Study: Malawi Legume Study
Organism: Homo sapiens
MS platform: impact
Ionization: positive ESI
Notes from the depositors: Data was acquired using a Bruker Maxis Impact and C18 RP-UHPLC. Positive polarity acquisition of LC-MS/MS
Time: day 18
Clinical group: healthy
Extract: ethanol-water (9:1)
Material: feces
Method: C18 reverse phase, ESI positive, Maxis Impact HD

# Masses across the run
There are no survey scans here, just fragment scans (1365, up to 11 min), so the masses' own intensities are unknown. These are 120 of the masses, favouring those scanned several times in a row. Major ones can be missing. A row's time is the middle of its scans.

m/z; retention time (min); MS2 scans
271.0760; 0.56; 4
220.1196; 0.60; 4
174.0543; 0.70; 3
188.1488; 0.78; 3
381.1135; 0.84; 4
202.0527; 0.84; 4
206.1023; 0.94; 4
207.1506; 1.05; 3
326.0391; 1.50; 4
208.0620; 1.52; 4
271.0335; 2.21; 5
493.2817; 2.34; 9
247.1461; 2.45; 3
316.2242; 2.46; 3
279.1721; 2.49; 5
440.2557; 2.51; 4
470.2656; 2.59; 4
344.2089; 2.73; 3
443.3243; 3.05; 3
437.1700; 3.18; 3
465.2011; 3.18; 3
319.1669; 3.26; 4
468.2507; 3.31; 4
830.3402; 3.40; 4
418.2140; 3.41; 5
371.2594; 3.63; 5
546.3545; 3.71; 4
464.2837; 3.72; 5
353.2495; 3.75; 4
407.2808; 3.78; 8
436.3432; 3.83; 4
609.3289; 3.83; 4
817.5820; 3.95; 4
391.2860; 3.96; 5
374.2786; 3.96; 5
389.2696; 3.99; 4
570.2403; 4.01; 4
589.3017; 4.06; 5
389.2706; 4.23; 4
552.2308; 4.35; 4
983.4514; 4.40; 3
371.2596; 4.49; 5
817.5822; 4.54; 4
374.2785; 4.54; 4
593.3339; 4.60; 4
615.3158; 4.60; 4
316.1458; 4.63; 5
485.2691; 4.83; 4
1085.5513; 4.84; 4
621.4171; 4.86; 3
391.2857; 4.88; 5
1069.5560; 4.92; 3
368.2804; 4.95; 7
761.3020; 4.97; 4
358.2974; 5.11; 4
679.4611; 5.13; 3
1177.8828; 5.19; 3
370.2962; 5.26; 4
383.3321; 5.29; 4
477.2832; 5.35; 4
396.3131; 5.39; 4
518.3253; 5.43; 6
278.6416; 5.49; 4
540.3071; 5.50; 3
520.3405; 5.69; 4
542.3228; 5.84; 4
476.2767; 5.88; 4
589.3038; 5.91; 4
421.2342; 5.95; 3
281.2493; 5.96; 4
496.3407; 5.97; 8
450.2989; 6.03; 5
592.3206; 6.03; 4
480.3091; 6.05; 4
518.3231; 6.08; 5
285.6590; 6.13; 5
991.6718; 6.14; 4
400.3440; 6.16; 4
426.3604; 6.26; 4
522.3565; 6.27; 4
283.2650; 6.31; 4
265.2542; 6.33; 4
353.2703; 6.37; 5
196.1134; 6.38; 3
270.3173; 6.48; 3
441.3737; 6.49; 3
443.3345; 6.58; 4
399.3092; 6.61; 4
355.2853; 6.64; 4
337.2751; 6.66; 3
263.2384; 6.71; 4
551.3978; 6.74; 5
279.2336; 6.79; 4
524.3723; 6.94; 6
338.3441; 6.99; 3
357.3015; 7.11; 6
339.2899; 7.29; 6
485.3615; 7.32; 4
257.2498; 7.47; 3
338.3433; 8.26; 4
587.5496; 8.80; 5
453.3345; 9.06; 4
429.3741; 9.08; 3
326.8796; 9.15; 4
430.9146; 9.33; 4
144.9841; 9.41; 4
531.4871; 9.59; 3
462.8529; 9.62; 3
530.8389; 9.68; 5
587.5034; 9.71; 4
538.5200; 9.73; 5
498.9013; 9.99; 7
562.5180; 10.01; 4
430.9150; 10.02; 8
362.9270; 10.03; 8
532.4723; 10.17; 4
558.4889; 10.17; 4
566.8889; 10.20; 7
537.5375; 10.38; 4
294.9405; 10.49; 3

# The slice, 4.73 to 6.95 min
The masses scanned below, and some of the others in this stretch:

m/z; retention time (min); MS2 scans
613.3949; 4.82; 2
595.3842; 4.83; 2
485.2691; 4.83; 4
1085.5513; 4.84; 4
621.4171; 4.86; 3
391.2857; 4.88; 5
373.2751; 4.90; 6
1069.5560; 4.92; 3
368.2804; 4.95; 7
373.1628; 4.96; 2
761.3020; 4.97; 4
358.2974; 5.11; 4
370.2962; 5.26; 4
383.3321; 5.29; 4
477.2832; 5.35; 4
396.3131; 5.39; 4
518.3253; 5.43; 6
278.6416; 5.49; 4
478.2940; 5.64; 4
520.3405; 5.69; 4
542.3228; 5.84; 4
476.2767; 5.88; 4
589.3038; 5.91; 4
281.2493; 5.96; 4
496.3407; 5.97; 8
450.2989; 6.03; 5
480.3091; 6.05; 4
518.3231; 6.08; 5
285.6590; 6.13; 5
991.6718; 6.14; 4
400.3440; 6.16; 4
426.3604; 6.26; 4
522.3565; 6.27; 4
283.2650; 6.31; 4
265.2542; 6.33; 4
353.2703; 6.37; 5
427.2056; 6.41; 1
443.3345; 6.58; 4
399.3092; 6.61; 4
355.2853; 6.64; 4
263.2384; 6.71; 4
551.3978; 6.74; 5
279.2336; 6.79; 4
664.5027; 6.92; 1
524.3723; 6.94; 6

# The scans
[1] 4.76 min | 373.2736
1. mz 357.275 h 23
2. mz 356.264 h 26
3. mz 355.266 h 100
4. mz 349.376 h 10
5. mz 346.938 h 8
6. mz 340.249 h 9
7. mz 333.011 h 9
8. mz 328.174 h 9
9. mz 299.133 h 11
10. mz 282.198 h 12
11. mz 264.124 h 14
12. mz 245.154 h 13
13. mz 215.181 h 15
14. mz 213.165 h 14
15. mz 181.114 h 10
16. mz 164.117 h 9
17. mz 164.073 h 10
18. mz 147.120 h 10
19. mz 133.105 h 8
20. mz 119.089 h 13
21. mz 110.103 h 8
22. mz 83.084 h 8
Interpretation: Best ion formula, uncertain: C24H37O3+. Class: Steroids and steroid derivatives.
Peaks:
  213.165 C16H21+
  215.181 C16H23+
  245.154 C16H21O2+
  355.266 C24H35O2+

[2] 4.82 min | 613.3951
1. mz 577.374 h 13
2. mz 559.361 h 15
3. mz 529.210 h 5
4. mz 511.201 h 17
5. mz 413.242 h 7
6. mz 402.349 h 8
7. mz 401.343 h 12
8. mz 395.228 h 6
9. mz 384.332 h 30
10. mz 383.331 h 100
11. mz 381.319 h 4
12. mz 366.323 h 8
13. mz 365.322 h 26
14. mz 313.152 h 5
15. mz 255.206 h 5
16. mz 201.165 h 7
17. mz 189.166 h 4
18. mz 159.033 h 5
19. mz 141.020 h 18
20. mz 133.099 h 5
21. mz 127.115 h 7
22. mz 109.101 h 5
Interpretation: Tentatively cholestane-3,7,12,25-tetrol-3-glucuronide, CC(CCCC(C)(C)O)C1CCC2C3C(O)CC4CC(OC5OC(C(=O)O)C(O)C(O)C5O)CCC4(C)C3CC(O)C12C or a related isomer (C33H56O10, [M+H]+).
Candidates for C33H56O10 [M+H]+, with the chance of each:
  cholestane-3,7,12,25-tetrol-3-glucuronide, CC(CCCC(C)(C)O)C1CCC2C3C(O)CC4CC(OC5OC(C(=O)O)C(O)C(O)C5O)CCC4(C)C3CC(O)C12C (0.20)
  none of these (0.80)
Peaks:
  109.101 C8H13+
  141.020 C6H5O4+
  189.166 C14H21+
  201.165 C15H21+
  313.152 C12H25O9+
  383.331 C27H43O+
  395.228 C18H35O9+
  401.343 C27H45O2+
  413.242 C18H37O10+
  559.361 C33H51O7+
  577.374 C33H53O8+

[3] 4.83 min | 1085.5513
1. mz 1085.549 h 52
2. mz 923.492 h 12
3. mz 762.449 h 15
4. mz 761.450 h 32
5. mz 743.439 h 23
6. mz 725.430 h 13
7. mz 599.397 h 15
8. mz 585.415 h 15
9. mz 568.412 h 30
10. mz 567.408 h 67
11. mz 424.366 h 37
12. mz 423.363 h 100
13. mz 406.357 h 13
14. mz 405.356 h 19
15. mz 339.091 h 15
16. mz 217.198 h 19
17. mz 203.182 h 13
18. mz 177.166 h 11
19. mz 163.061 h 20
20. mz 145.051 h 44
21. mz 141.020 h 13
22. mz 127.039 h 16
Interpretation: C54H85O22+; most likely C54H84O22 as [M+H]+. No structure assigned.
Candidates for C54H84O22 [M+H]+, with the chance of each:
  CC1=C(O)C(=O)CC(OC2CC(C)(C)CC3C4=CCC5C6(C)CCC(OC7OC(C(=O)O)C(O)C(O)C7OC7OC(CO)C(O)C(O)C7OC7OC(CO)C(O)C(O)C7O)C(C)(CO)C6CCC5(C)C4(C)CCC23C)O1 (0.49)
  CC1=C(O)C(=O)CC(OC23CCC(C)(C)CC2C2=CCC4C5(C)CCC(OC6OC(C(=O)O)C(O)C(O)C6OC6OC(CO)C(O)C(O)C6OC6OC(CO)C(O)C(O)C6O)C(C)(CO)C5CCC4(C)C2(C)CC3C)O1 (0.12)
  none of these (0.39)
Peaks:
  127.039 C6H7O3+
  141.020 C6H5O4+
  145.051 C6H9O4+
  163.061 C6H11O5+
  177.166 C13H21+
  203.182 C15H23+
  217.198 C16H25+
  423.363 C30H47O+
  761.450 C42H65O12+
  1085.549 C54H85O22+ precursor

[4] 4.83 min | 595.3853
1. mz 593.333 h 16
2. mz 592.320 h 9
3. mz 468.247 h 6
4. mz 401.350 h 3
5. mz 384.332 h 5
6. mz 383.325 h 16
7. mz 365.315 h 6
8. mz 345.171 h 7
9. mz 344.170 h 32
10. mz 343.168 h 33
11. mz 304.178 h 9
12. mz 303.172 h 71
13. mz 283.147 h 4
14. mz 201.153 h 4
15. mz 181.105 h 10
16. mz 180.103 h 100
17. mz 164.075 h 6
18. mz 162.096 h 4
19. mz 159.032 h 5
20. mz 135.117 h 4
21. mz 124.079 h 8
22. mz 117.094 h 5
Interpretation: Best ion formula, uncertain: C33H55O9+. A better scan would help confirm this. Some main peaks are unassigned, so the spectrum may be mixed.

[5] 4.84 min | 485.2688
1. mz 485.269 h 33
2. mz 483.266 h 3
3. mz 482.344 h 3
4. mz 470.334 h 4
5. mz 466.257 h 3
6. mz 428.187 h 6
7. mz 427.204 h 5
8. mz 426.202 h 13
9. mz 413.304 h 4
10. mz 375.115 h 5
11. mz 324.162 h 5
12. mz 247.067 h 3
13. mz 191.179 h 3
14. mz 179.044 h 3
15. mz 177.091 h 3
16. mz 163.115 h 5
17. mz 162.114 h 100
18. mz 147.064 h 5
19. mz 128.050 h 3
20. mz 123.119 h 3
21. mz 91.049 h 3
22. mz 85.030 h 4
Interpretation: Best ion formula, uncertain: C23H43NaO7P+. This ion alone may not settle the call. Some main peaks are unassigned, so the spectrum may be mixed.

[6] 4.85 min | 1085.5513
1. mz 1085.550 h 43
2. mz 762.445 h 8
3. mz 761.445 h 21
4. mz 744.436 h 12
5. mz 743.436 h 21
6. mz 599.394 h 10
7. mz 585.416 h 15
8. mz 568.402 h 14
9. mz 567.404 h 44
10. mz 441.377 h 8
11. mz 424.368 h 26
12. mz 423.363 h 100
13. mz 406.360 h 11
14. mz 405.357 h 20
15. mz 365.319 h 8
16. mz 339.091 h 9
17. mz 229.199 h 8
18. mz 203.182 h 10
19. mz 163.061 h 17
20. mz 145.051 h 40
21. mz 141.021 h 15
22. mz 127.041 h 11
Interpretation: C54H85O22+; most likely C54H84O22 as [M+H]+. No structure assigned.
Candidates for C54H84O22 [M+H]+, with the chance of each:
  CC1=C(O)C(=O)CC(OC2CC(C)(C)CC3C4=CCC5C6(C)CCC(OC7OC(C(=O)O)C(O)C(O)C7OC7OC(CO)C(O)C(O)C7OC7OC(CO)C(O)C(O)C7O)C(C)(CO)C6CCC5(C)C4(C)CCC23C)O1 (0.49)
  CC1=C(O)C(=O)CC(OC23CCC(C)(C)CC2C2=CCC4C5(C)CCC(OC6OC(C(=O)O)C(O)C(O)C6OC6OC(CO)C(O)C(O)C6OC6OC(CO)C(O)C(O)C6O)C(C)(CO)C5CCC4(C)C2(C)CC3C)O1 (0.12)
  none of these (0.39)
Peaks:
  127.041 C6H7O3+
  145.051 C6H9O4+
  163.061 C6H11O5+
  203.182 C15H23+
  229.199 C17H25+
  365.319 C27H41+
  423.363 C30H47O+
  441.377 C30H49O2+
  599.394 C36H55O7+
  743.436 C42H63O11+
  761.445 C42H65O12+
  1085.550 C54H85O22+ precursor

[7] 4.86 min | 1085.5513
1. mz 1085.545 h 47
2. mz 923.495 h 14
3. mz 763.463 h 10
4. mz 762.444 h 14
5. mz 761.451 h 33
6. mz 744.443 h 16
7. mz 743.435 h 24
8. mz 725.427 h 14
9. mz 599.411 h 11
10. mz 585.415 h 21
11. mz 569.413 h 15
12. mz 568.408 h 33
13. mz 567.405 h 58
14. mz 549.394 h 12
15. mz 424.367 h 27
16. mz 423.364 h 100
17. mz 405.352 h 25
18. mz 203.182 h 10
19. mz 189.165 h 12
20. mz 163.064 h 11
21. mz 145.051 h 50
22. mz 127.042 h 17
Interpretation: C54H85O22+; most likely C54H84O22 as [M+H]+. No structure assigned. A better scan would help confirm this.
Candidates for C54H84O22 [M+H]+, with the chance of each:
  CC1=C(O)C(=O)CC(OC2CC(C)(C)CC3C4=CCC5C6(C)CCC(OC7OC(C(=O)O)C(O)C(O)C7OC7OC(CO)C(O)C(O)C7OC7OC(CO)C(O)C(O)C7O)C(C)(CO)C6CCC5(C)C4(C)CCC23C)O1 (0.44)
  CC1=C(O)C(=O)CC(OC23CCC(C)(C)CC2C2=CCC4C5(C)CCC(OC6OC(C(=O)O)C(O)C(O)C6OC6OC(CO)C(O)C(O)C6OC6OC(CO)C(O)C(O)C6O)C(C)(CO)C5CCC4(C)C2(C)CC3C)O1 (0.11)
  none of these (0.45)
Peaks:
  127.042 C6H7O3+
  145.051 C6H9O4+
  189.165 C14H21+
  203.182 C15H23+
  405.352 C30H45+
  423.364 C30H47O+
  761.451 C42H65O12+
  763.463 C42H67O12+

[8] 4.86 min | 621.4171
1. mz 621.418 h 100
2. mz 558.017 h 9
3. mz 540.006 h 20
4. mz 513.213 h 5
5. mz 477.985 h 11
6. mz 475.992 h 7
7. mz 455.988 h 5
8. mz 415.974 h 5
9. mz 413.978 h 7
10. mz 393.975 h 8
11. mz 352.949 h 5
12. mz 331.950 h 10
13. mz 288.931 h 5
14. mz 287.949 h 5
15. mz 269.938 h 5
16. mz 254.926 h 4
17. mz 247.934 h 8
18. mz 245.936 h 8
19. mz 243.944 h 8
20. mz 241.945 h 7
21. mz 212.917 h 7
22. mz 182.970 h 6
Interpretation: The ion is C30H62NaO11+. This ion alone may not settle the call.

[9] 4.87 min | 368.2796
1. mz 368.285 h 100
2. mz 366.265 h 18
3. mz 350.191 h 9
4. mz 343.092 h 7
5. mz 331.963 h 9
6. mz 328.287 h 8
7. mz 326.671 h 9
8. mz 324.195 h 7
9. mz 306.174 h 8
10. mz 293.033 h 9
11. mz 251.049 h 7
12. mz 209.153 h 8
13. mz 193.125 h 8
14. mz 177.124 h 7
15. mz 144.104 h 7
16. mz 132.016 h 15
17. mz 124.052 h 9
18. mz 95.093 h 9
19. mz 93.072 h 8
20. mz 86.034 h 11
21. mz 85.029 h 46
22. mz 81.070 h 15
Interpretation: Best ion formula, uncertain: C21H38NO4+.

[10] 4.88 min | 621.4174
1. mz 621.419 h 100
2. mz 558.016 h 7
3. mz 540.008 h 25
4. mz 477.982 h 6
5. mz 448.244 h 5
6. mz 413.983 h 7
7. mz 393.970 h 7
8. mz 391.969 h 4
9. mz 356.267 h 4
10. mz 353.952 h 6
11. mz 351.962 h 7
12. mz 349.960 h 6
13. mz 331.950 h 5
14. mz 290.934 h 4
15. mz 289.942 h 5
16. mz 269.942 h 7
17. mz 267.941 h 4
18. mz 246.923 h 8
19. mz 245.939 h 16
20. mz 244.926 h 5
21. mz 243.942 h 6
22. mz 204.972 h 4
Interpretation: The ion is C30H62NaO11+. This ion alone may not settle the call.

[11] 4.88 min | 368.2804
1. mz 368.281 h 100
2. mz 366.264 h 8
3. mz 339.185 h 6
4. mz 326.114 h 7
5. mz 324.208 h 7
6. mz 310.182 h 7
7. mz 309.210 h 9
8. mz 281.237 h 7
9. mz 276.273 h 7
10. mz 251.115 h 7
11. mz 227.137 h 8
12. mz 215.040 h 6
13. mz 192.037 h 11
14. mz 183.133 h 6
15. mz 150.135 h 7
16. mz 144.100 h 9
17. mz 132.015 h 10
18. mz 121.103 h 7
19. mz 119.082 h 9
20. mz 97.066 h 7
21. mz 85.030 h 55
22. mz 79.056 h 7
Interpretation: Best ion formula, uncertain: C21H38NO4+.

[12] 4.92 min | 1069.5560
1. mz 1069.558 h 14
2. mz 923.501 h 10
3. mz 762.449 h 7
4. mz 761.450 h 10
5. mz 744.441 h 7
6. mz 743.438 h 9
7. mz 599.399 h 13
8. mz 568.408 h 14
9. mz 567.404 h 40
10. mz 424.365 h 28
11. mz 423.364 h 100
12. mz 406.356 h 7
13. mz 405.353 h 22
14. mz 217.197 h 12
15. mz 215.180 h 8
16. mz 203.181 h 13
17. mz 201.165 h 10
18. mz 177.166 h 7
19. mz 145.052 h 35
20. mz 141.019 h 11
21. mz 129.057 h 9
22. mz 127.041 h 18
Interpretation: Likely Soyasaponin bg, CC1=C(O)C(=O)CC(OC2CC(C)(C)CC3C4=CCC5C6(C)CCC(OC7OC(C(=O)O)C(O)C(O)C7OC7OC(CO)C(O)C(O)C7OC7OC(C)C(O)C(O)C7O)C(C)(CO)C6CCC5(C)C4(C)CCC23C)O1 or a close isomer (C54H84O21, [M+H]+).
Peaks:
  127.041 C6H7O3+
  129.057 C6H9O3+
  141.019 C6H5O4+
  145.052 C6H9O4+
  177.166 C13H21+
  201.165 C15H21+
  203.181 C15H23+
  215.180 C16H23+
  217.197 C16H25+
  405.353 C30H45+
  423.364 C30H47O+
  743.438 C42H63O11+
  923.501 C48H75O17+
  1069.558 C54H85O21+ precursor

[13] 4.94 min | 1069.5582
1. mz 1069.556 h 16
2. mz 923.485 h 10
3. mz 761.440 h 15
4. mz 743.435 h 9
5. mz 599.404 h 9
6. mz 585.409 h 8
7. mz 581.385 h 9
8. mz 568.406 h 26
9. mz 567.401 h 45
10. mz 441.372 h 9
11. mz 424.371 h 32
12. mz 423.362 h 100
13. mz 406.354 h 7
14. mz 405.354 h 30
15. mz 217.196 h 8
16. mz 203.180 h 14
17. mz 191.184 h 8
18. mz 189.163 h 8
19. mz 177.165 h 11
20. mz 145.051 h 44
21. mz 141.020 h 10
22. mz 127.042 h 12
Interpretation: Tentatively Soyasaponin bg, CC1=C(O)C(=O)CC(OC2CC(C)(C)CC3C4=CCC5C6(C)CCC(OC7OC(C(=O)O)C(O)C(O)C7OC7OC(CO)C(O)C(O)C7OC7OC(C)C(O)C(O)C7O)C(C)(CO)C6CCC5(C)C4(C)CCC23C)O1 or a related isomer (C54H84O21, [M+H]+).
Peaks:
  127.042 C6H7O3+
  141.020 C6H5O4+
  145.051 C6H9O4+
  177.165 C13H21+
  203.180 C15H23+
  217.196 C16H25+
  405.354 C30H45+
  423.362 C30H47O+
  441.372 C30H49O2+
  761.440 C38H65O15+
  1069.556 C54H85O21+ precursor

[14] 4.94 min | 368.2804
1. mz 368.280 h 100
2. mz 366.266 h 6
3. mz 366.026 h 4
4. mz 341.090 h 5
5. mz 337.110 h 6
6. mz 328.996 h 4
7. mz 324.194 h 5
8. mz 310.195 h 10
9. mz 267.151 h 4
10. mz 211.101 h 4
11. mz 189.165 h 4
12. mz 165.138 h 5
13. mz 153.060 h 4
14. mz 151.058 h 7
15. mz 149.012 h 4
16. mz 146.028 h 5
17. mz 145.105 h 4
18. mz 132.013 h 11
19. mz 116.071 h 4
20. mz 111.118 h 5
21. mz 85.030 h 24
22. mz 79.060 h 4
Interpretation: Best ion formula, uncertain: C21H38NO4+.

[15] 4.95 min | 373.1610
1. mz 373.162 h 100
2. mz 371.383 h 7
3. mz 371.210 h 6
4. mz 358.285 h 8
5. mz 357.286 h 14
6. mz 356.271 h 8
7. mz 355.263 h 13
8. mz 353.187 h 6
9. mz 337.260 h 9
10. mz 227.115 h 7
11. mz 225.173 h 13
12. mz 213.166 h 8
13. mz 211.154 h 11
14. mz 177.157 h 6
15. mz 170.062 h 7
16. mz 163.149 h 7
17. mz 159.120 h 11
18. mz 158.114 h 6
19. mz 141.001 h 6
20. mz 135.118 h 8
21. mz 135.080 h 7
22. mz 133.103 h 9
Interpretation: Best ion formula, uncertain: C16H25N2O8+. The call may need more than this one scan.

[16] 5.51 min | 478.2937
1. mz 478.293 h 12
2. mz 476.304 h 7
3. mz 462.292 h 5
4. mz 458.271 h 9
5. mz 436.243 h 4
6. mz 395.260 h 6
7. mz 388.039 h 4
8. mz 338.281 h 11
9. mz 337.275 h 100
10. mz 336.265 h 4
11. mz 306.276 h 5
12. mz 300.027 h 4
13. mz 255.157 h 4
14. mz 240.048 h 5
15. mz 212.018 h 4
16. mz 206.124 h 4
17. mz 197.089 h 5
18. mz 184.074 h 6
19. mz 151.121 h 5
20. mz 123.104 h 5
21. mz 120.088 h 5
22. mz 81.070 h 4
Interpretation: The ion is C23H45NO7P+.
Peaks:
  81.070 C6H9+
  184.074 C5H15NO4P+
  336.265 C17H39NO3P+
  337.275 C21H37O3+
  338.281 C17H41NO3P+
  395.260 C19H40O6P+
  478.293 C23H45NO7P+ precursor

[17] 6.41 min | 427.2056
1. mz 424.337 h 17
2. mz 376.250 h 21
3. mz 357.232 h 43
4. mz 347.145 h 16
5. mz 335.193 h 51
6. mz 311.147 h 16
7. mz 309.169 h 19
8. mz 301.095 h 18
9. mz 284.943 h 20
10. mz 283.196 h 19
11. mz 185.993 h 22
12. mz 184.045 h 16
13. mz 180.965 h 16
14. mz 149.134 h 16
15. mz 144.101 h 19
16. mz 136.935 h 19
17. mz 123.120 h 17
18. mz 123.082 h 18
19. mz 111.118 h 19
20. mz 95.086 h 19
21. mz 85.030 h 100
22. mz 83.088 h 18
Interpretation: By mass alone: 149.134 C11H17+, 111.118 C8H15+, 85.030 C4H5O2+. No confident formula. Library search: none.

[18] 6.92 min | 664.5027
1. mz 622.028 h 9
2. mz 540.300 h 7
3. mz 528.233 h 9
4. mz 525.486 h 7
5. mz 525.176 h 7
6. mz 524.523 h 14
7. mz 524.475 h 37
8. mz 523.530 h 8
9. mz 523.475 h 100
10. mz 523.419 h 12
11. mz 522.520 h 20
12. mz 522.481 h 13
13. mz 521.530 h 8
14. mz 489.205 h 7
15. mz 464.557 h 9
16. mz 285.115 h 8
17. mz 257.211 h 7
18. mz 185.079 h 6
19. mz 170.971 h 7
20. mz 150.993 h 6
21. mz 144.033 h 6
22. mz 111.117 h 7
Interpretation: By mass alone: 111.117 C8H15+. No confident formula. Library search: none.

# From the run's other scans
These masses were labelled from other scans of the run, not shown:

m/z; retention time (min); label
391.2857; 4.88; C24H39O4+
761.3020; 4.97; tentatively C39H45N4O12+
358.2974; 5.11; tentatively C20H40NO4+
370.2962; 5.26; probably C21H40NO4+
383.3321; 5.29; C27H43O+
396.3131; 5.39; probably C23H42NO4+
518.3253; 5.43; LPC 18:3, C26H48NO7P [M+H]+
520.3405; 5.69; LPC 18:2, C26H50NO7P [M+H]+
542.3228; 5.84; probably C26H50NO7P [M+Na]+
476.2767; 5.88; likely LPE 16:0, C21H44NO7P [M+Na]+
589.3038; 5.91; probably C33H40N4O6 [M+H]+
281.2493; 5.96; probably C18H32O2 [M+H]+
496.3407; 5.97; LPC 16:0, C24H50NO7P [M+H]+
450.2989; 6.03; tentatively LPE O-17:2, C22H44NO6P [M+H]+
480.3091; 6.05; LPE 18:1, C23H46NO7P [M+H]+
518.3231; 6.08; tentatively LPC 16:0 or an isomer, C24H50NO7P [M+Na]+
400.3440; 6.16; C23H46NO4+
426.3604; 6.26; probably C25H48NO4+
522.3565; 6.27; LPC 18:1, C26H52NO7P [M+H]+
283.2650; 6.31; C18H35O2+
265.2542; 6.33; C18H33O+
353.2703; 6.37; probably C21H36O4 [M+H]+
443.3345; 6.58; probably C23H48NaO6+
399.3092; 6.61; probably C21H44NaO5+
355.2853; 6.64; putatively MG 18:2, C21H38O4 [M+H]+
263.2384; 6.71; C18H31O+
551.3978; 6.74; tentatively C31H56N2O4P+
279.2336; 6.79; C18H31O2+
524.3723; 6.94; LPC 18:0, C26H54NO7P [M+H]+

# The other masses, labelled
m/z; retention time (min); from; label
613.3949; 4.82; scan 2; tentatively cholestane-3,7,12,25-tetrol-3-glucuronide or an isomer, C33H56O10 [M+H]+
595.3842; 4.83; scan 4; tentatively C33H55O9+ (the spectrum may be mixed)
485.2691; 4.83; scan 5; tentatively C23H43NaO7P+ (the spectrum may be mixed)
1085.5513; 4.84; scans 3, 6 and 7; probably C54H84O22 [M+H]+
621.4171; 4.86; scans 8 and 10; probably C30H62NaO11+
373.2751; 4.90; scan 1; tentatively C24H37O3+
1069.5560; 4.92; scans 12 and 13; likely Soyasaponin bg or an isomer, C54H84O21 [M+H]+
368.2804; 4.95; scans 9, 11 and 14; tentatively C21H38NO4+
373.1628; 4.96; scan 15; tentatively C16H25N2O8+
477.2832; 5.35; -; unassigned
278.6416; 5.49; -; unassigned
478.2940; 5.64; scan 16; C23H45NO7P+
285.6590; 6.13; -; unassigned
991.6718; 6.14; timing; probably [2M+H]+ of the molecule that gives 518.3231 (tentatively LPC 16:0 or an isomer)
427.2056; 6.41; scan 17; unassigned
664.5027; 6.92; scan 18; unassigned

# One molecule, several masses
- At 6.08 min, 2 masses probably come from one molecule, tentatively LPC 16:0 or an isomer (C24H50NO7P): 518.3231 [M+Na]+ and 991.6718 [2M+H]+.